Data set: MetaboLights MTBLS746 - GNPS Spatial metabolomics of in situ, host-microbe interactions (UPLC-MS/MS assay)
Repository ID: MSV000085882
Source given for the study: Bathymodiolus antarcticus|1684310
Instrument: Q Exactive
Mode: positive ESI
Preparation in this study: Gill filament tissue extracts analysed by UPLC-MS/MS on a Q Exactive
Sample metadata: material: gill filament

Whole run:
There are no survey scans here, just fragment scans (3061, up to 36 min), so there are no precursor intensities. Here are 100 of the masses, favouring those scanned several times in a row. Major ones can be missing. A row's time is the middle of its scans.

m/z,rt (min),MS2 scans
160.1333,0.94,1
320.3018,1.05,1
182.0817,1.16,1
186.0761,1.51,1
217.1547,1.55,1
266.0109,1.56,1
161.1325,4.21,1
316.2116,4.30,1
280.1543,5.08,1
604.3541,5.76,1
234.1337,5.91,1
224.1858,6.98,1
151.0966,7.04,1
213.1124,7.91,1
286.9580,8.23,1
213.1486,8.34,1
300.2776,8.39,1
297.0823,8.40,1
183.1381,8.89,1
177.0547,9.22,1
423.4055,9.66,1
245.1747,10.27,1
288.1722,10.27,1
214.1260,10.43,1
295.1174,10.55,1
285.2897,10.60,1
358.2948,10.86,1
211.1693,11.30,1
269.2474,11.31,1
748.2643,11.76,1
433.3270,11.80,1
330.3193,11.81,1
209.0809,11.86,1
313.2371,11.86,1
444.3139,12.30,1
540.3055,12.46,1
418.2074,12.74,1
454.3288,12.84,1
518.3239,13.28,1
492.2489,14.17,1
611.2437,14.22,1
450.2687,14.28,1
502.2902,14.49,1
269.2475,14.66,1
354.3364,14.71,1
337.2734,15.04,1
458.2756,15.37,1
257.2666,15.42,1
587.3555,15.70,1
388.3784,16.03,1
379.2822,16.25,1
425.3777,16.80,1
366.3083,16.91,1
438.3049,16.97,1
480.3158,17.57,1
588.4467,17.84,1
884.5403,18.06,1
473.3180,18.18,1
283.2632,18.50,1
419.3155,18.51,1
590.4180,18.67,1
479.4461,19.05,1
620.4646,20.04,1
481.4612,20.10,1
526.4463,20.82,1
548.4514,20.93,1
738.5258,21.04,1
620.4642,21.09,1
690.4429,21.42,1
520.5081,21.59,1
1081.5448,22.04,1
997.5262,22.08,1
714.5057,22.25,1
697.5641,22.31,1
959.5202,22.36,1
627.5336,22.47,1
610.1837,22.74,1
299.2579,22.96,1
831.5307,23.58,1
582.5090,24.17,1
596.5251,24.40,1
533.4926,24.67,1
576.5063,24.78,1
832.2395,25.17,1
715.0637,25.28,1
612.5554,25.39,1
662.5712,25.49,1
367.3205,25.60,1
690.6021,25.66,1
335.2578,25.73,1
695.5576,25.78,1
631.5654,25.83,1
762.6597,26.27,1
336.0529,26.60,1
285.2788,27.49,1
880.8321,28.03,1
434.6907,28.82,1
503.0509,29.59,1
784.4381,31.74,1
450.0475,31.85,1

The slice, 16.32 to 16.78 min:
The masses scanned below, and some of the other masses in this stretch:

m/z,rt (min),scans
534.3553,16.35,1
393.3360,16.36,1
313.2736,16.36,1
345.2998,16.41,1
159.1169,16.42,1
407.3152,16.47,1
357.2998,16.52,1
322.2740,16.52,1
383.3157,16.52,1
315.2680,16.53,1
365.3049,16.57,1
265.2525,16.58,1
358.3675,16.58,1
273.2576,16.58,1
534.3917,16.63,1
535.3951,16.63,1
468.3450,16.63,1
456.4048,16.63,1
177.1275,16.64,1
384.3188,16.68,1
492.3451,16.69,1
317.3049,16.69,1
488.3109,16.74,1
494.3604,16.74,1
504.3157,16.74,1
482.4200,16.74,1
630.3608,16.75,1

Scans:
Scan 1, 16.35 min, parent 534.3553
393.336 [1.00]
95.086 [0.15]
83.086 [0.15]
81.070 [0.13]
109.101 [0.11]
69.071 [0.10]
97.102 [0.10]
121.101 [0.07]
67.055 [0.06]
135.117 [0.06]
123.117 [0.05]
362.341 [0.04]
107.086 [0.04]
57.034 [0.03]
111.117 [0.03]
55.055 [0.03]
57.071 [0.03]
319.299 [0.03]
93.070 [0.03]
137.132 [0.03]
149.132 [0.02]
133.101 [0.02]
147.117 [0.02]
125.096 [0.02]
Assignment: Lipid: LPE 22:2 (C27H52NO7P, [M+H]+).
Fragment ions: m/z 67.055 C5H7+; m/z 69.071 C5H9+; m/z 81.070 C6H9+; m/z 83.086 C6H11+; m/z 95.086 C7H11+; m/z 97.102 C7H13+; m/z 109.101 C8H13+; m/z 121.101 C9H13+; m/z 123.117 C9H15+; m/z 135.117 C10H15+

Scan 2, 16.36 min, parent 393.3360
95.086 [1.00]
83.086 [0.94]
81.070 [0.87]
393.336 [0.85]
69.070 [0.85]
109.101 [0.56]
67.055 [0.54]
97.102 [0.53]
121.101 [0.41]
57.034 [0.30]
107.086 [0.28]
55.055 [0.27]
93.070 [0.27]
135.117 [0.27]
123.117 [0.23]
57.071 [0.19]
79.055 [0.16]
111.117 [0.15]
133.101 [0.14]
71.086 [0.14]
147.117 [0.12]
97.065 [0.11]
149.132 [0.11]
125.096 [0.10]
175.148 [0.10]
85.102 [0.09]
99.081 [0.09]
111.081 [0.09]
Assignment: Ion formula C25H45O3+; adduct and structure open. Likely class: Glycerolipids.
Fragment ions: m/z 55.055 C4H7+; m/z 57.034 C3H5O+; m/z 57.071 C4H9+; m/z 67.055 C5H7+; m/z 69.070 C5H9+; m/z 71.086 C5H11+; m/z 79.055 C6H7+; m/z 81.070 C6H9+; m/z 83.086 C6H11+; m/z 85.102 C6H13+; m/z 93.070 C7H9+; m/z 95.086 C7H11+; m/z 97.065 C6H9O+; m/z 97.102 C7H13+; m/z 99.081 C6H11O+; m/z 107.086 C8H11+; m/z 109.101 C8H13+; m/z 111.081 C7H11O+; m/z 111.117 C8H15+; m/z 121.101 C9H13+; m/z 123.117 C9H15+; m/z 125.096 C8H13O+; m/z 133.101 C10H13+; m/z 135.117 C10H15+; m/z 147.117 C11H15+; m/z 149.132 C11H17+; m/z 175.148 C13H19+; m/z 393.336 precursor

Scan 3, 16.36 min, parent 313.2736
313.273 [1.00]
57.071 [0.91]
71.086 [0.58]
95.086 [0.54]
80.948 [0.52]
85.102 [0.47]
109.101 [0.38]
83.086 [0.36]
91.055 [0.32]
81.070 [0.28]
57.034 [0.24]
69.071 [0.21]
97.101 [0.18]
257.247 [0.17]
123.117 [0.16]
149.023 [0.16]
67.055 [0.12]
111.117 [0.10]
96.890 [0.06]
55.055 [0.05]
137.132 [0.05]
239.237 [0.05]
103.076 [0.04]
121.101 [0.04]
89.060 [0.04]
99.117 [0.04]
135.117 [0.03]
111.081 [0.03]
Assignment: Ion formula C19H37O3+; adduct and structure open.
Fragment ions: m/z 55.055 C4H7+; m/z 57.034 C3H5O+; m/z 57.071 C4H9+; m/z 67.055 C5H7+; m/z 69.071 C5H9+; m/z 71.086 C5H11+; m/z 81.070 C6H9+; m/z 83.086 C6H11+; m/z 85.102 C6H13+; m/z 91.055 C7H7+; m/z 95.086 C7H11+; m/z 97.101 C7H13+; m/z 99.117 C7H15+; m/z 103.076 C5H11O2+; m/z 109.101 C8H13+; m/z 111.117 C8H15+; m/z 121.101 C9H13+; m/z 123.117 C9H15+; m/z 137.132 C10H17+; m/z 313.273 precursor

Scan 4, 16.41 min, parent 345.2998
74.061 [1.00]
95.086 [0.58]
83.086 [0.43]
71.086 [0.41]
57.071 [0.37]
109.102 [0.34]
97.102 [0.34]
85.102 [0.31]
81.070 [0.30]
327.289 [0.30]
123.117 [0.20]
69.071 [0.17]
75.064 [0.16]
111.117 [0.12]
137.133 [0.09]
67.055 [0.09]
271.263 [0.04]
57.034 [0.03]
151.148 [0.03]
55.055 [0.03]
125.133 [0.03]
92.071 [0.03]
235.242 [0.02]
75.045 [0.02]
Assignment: Ion formula C20H41O4+; adduct and structure open. Likely class: Glycerolipids.
Fragment ions: m/z 57.071 C4H9+; m/z 67.055 C5H7+; m/z 69.071 C5H9+; m/z 71.086 C5H11+; m/z 81.070 C6H9+; m/z 83.086 C6H11+; m/z 85.102 C6H13+; m/z 95.086 C7H11+; m/z 97.102 C7H13+; m/z 109.102 C8H13+; m/z 111.117 C8H15+; m/z 123.117 C9H15+; m/z 137.133 C10H17+

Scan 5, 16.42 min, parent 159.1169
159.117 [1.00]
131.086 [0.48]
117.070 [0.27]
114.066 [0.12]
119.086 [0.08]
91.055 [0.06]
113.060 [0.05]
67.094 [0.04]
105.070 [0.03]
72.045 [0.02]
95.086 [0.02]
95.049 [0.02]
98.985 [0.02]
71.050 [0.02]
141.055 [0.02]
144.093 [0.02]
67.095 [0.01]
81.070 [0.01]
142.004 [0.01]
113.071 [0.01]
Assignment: Ion formula C12H15+; adduct and structure open.
Fragment ions: m/z 91.055 C7H7+ loss of C5H8; m/z 95.086 C7H11+ loss of C5H4; m/z 105.070 C8H9+ loss of C4H6; m/z 117.070 C9H9+ loss of C3H6; m/z 119.086 C9H11+ loss of C3H4; m/z 131.086 C10H11+ loss of C2H4; m/z 159.117 precursor

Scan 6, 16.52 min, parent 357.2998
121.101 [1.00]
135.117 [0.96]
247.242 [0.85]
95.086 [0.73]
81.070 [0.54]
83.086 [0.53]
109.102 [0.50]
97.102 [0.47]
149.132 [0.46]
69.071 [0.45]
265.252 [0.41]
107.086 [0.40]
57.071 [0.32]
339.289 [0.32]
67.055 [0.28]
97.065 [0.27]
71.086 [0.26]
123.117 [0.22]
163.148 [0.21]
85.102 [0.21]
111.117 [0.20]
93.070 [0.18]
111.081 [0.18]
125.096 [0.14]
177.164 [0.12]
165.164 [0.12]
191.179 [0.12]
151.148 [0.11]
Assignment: Lipid MG 18:1 (C21H40O4, [M+H]+); chains and positions are not fixed.
Fragment ions: m/z 57.071 C4H9+; m/z 67.055 C5H7+; m/z 69.071 C5H9+; m/z 71.086 C5H11+; m/z 81.070 C6H9+; m/z 83.086 C6H11+; m/z 85.102 C6H13+; m/z 93.070 C7H9+; m/z 95.086 C7H11+; m/z 97.065 C6H9O+; m/z 97.102 C7H13+; m/z 107.086 C8H11+; m/z 109.102 C8H13+; m/z 111.081 C7H11O+; m/z 111.117 C8H15+; m/z 121.101 C9H13+; m/z 123.117 C9H15+; m/z 125.096 C8H13O+; m/z 135.117 C10H15+; m/z 149.132 C11H17+; m/z 151.148 C11H19+; m/z 163.148 C12H19+; m/z 165.164 C12H21+; m/z 177.164 C13H21+; m/z 191.179 C14H23+; m/z 247.242 C18H31+

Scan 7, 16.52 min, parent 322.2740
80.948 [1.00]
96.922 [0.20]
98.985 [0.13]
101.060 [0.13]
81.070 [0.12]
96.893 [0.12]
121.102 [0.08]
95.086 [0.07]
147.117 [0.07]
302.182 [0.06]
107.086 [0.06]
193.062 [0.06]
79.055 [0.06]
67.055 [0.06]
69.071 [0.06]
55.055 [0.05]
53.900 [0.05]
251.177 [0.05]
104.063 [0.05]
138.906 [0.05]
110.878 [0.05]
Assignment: Ion formula C20H36NO2+; adduct and structure open. Much of the strong signal is not assigned to this ion.

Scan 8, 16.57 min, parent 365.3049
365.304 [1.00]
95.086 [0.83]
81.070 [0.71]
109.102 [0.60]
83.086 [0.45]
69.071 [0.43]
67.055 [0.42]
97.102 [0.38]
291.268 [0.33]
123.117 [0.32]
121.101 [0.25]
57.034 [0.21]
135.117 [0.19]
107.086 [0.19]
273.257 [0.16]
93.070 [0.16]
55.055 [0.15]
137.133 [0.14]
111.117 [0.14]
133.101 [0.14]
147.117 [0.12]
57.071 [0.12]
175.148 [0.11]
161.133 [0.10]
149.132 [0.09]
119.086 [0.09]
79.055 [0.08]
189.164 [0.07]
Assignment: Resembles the [M+H-H2O]+ spectrum of MG 18:1 (m/z 339.2894); the precursor differs by +C2H2. That gives C23H41O3+. Reads as C2H2 more (two carbons and a double bond). The formula is firmer than the structure.
Fragment ions: m/z 55.055 C4H7+; m/z 57.034 C3H5O+; m/z 57.071 C4H9+; m/z 67.055 C5H7+; m/z 69.071 C5H9+; m/z 79.055 C6H7+; m/z 81.070 C6H9+; m/z 83.086 C6H11+; m/z 93.070 C7H9+; m/z 95.086 C7H11+; m/z 97.102 C7H13+; m/z 107.086 C8H11+; m/z 109.102 C8H13+; m/z 111.117 C8H15+; m/z 119.086 C9H11+; m/z 121.101 C9H13+; m/z 123.117 C9H15+; m/z 133.101 C10H13+; m/z 135.117 C10H15+; m/z 137.133 C10H17+; m/z 147.117 C11H15+; m/z 149.132 C11H17+; m/z 161.133 C12H17+; m/z 175.148 C13H19+; m/z 189.164 C14H21+; m/z 291.268 C20H35O+ loss of C3H6O2; m/z 365.304 precursor

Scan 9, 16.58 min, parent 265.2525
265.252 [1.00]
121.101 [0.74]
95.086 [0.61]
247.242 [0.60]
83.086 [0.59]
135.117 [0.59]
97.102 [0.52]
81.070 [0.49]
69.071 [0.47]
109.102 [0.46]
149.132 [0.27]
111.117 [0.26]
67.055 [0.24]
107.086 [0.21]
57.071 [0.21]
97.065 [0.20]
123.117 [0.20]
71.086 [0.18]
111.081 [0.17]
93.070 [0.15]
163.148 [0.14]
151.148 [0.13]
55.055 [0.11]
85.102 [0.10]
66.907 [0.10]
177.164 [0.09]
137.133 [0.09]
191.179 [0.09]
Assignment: Ion formula C18H33O+; adduct and structure open. Likely class: Fatty Acyls.
Fragment ions: m/z 55.055 C4H7+; m/z 57.071 C4H9+; m/z 67.055 C5H7+; m/z 69.071 C5H9+; m/z 71.086 C5H11+; m/z 81.070 C6H9+; m/z 83.086 C6H11+; m/z 85.102 C6H13+; m/z 93.070 C7H9+; m/z 95.086 C7H11+; m/z 97.065 C6H9O+; m/z 97.102 C7H13+; m/z 107.086 C8H11+; m/z 109.102 C8H13+; m/z 111.081 C7H11O+; m/z 111.117 C8H15+; m/z 121.101 C9H13+; m/z 123.117 C9H15+; m/z 135.117 C10H15+; m/z 137.133 C10H17+; m/z 149.132 C11H17+; m/z 151.148 C11H19+; m/z 163.148 C12H19+; m/z 177.164 C13H21+ loss of C5H12O; m/z 191.179 C14H23+ loss of C4H10O; m/z 247.242 C18H31+ loss of H2O; m/z 265.252 precursor

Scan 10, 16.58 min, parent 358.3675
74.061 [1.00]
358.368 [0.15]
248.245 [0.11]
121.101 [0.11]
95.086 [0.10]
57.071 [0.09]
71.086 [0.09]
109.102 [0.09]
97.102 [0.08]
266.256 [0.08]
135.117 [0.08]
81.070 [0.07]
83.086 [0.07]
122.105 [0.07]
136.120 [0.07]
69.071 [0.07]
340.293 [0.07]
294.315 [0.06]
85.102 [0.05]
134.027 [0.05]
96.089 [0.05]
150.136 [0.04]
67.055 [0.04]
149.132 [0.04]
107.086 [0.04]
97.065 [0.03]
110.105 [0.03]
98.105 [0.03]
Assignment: Best ion formula, uncertain: C22H48NO2+.
Fragment ions: m/z 57.071 C4H9+; m/z 67.055 C5H7+; m/z 69.071 C5H9+; m/z 71.086 C5H11+; m/z 74.061 C3H8NO+; m/z 81.070 C6H9+; m/z 83.086 C6H11+; m/z 85.102 C6H13+; m/z 95.086 C7H11+; m/z 97.102 C7H13+; m/z 109.102 C8H13+; m/z 121.101 C9H13+; m/z 135.117 C10H15+; m/z 294.315 C20H40N+; m/z 358.368 precursor

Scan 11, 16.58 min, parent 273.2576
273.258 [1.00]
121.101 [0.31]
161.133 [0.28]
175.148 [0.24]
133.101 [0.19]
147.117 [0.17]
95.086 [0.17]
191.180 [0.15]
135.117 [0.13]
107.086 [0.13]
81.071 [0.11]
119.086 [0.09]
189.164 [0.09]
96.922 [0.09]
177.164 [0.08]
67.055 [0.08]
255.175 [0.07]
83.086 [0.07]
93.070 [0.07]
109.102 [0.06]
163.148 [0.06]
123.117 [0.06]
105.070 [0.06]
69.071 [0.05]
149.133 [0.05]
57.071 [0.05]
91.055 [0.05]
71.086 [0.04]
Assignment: Ion formula C20H33+; adduct and structure open.
Fragment ions: m/z 57.071 C4H9+; m/z 67.055 C5H7+; m/z 69.071 C5H9+; m/z 71.086 C5H11+; m/z 81.071 C6H9+; m/z 83.086 C6H11+; m/z 91.055 C7H7+; m/z 93.070 C7H9+; m/z 95.086 C7H11+; m/z 105.070 C8H9+; m/z 107.086 C8H11+; m/z 109.102 C8H13+; m/z 119.086 C9H11+; m/z 121.101 C9H13+; m/z 123.117 C9H15+; m/z 133.101 C10H13+; m/z 135.117 C10H15+; m/z 147.117 C11H15+; m/z 149.133 C11H17+; m/z 161.133 C12H17+; m/z 163.148 C12H19+; m/z 175.148 C13H19+ loss of C7H14; m/z 177.164 C13H21+ loss of C7H12; m/z 189.164 C14H21+ loss of C6H12; m/z 191.180 C14H23+ loss of C6H10; m/z 273.258 precursor

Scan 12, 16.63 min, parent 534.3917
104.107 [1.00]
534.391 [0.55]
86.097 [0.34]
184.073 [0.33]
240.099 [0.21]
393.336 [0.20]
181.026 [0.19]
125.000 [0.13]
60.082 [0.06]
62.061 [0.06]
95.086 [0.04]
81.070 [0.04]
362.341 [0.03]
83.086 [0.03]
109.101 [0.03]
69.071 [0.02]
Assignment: Tentatively the lipid LPC O-20:2 (C28H56NO6P, [M+H]+).
Fragment ions: m/z 60.082 C3H10N+; m/z 62.061 C2H8NO+; m/z 86.097 C5H12N+; m/z 95.086 C7H11+; m/z 104.107 C5H14NO+; m/z 125.000 C2H6O4P+; m/z 181.026 C5H10O5P+; m/z 184.073 C5H15NO4P+; m/z 240.099 C8H19NO5P+; m/z 534.391 precursor

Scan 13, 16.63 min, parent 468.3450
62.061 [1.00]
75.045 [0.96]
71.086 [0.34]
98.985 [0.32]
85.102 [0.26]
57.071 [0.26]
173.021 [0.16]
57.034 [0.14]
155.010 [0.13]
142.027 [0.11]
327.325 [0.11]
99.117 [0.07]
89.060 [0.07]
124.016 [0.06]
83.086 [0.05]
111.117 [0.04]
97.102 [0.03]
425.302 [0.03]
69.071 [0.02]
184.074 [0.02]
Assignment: Probably LPE O-18:0, C23H50NO6P, as [M+H]+.
Fragment ions: m/z 57.034 C3H5O+; m/z 57.071 C4H9+; m/z 62.061 C2H8NO+; m/z 71.086 C5H11+; m/z 75.045 C3H7O2+; m/z 83.086 C6H11+; m/z 85.102 C6H13+; m/z 98.985 H4O4P+; m/z 99.117 C7H15+; m/z 111.117 C8H15+; m/z 124.016 C2H7NO3P+; m/z 142.027 C2H9NO4P+; m/z 155.010 C3H8O5P+; m/z 173.021 C3H10O6P+

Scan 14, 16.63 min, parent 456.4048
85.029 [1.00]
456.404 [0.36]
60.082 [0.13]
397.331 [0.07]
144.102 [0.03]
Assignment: Lipid: CAR 20:0 (C27H53NO4, [M+H]+).
Fragment ions: m/z 60.082 C3H10N+; m/z 85.029 C4H5O2+; m/z 397.331 C24H45O4+ loss of C3H9N; m/z 456.404 precursor

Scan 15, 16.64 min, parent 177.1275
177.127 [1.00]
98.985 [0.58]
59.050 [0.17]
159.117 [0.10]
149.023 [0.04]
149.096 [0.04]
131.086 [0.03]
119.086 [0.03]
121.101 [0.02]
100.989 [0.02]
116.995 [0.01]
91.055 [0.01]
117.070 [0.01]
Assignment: Ion formula C12H17O+; adduct and structure open.

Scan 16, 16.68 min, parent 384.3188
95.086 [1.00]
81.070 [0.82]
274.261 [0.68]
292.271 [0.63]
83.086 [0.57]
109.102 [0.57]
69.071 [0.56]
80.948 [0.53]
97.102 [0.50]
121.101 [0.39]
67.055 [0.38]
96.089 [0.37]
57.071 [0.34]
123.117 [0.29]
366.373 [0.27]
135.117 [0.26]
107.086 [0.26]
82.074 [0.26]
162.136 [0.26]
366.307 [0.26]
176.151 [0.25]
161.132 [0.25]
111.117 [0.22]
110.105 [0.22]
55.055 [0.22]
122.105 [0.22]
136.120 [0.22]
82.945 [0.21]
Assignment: Ion formula C23H43O4+; adduct and structure open. The selected precursor is its M+1 isotope peak.

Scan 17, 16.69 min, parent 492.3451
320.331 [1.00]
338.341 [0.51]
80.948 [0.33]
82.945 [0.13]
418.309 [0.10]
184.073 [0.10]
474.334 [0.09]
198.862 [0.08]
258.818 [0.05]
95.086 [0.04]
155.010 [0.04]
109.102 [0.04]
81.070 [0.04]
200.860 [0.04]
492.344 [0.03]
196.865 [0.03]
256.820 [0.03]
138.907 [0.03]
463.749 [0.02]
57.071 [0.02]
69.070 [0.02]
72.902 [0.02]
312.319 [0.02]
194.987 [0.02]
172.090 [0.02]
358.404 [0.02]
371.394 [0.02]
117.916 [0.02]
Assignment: Ion formula C25H51NO6P+; adduct and structure open.

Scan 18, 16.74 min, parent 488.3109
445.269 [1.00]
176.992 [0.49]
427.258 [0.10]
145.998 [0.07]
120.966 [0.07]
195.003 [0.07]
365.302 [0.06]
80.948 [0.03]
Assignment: Ion formula C23H48NNaO6P+; adduct and structure open.

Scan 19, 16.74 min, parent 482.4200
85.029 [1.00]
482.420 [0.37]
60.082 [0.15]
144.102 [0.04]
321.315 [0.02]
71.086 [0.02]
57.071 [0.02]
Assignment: Level 3: CAR 22:1 | C29H55NO4 | [M+H]+. Double-bond position and branching are not determined.
Fragment ions: m/z 60.082 C3H10N+; m/z 85.029 C4H5O2+; m/z 482.420 precursor

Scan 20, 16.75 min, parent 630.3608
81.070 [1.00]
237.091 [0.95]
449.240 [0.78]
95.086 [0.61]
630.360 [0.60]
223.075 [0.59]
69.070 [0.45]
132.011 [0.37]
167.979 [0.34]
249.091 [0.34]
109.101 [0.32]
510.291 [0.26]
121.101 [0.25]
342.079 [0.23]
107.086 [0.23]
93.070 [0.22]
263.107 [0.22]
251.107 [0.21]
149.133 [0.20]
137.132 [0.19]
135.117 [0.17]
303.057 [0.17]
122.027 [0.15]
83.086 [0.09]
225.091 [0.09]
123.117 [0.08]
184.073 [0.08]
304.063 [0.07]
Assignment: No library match. No formula scored well. Low-mass fragments fit 149.133 C11H17+, 137.132 C10H17+, 135.117 C10H15+, 123.117 C9H15+, 121.101 C9H13+, 109.101 C8H13+, 107.086 C8H11+, 95.086 C7H11+, 93.070 C7H9+, 83.086 C6H11+, 81.070 C6H9+, 69.070 C5H9+.

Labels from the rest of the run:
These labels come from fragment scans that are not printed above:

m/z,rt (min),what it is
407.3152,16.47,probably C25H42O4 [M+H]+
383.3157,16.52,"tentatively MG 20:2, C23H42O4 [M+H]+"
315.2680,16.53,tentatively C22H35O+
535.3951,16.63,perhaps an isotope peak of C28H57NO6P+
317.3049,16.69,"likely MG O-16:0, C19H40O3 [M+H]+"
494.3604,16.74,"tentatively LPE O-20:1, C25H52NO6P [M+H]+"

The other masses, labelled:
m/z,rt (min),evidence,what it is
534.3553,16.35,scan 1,"LPE 22:2, C27H52NO7P [M+H]+"
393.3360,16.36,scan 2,C25H45O3+
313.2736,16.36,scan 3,C19H37O3+
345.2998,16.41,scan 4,C20H41O4+
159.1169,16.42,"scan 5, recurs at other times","C12H15+ (perhaps background, or a peak's tail)"
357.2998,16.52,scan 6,"MG 18:1, C21H40O4 [M+H]+"
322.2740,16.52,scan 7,probably C20H36NO2+ (the spectrum may be mixed)
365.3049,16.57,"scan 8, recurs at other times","C23H41O3+ (perhaps background, or a peak's tail)"
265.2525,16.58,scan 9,C18H33O+
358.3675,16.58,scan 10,tentatively C22H48NO2+
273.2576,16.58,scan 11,C20H33+
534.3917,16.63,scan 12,"tentatively LPC O-20:2, C28H56NO6P [M+H]+"
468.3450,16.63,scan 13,"likely LPE O-18:0, C23H50NO6P [M+H]+"
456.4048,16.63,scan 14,"CAR 20:0, C27H53NO4 [M+H]+"
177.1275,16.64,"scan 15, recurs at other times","probably C12H17O+ (perhaps background, or a peak's tail)"
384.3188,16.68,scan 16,perhaps an isotope peak of C23H43O4+
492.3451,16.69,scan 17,probably C25H51NO6P+
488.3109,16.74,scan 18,probably C23H48NNaO6P+
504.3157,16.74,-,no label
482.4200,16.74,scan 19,"CAR 22:1, C29H55NO4 [M+H]+"
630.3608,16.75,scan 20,no label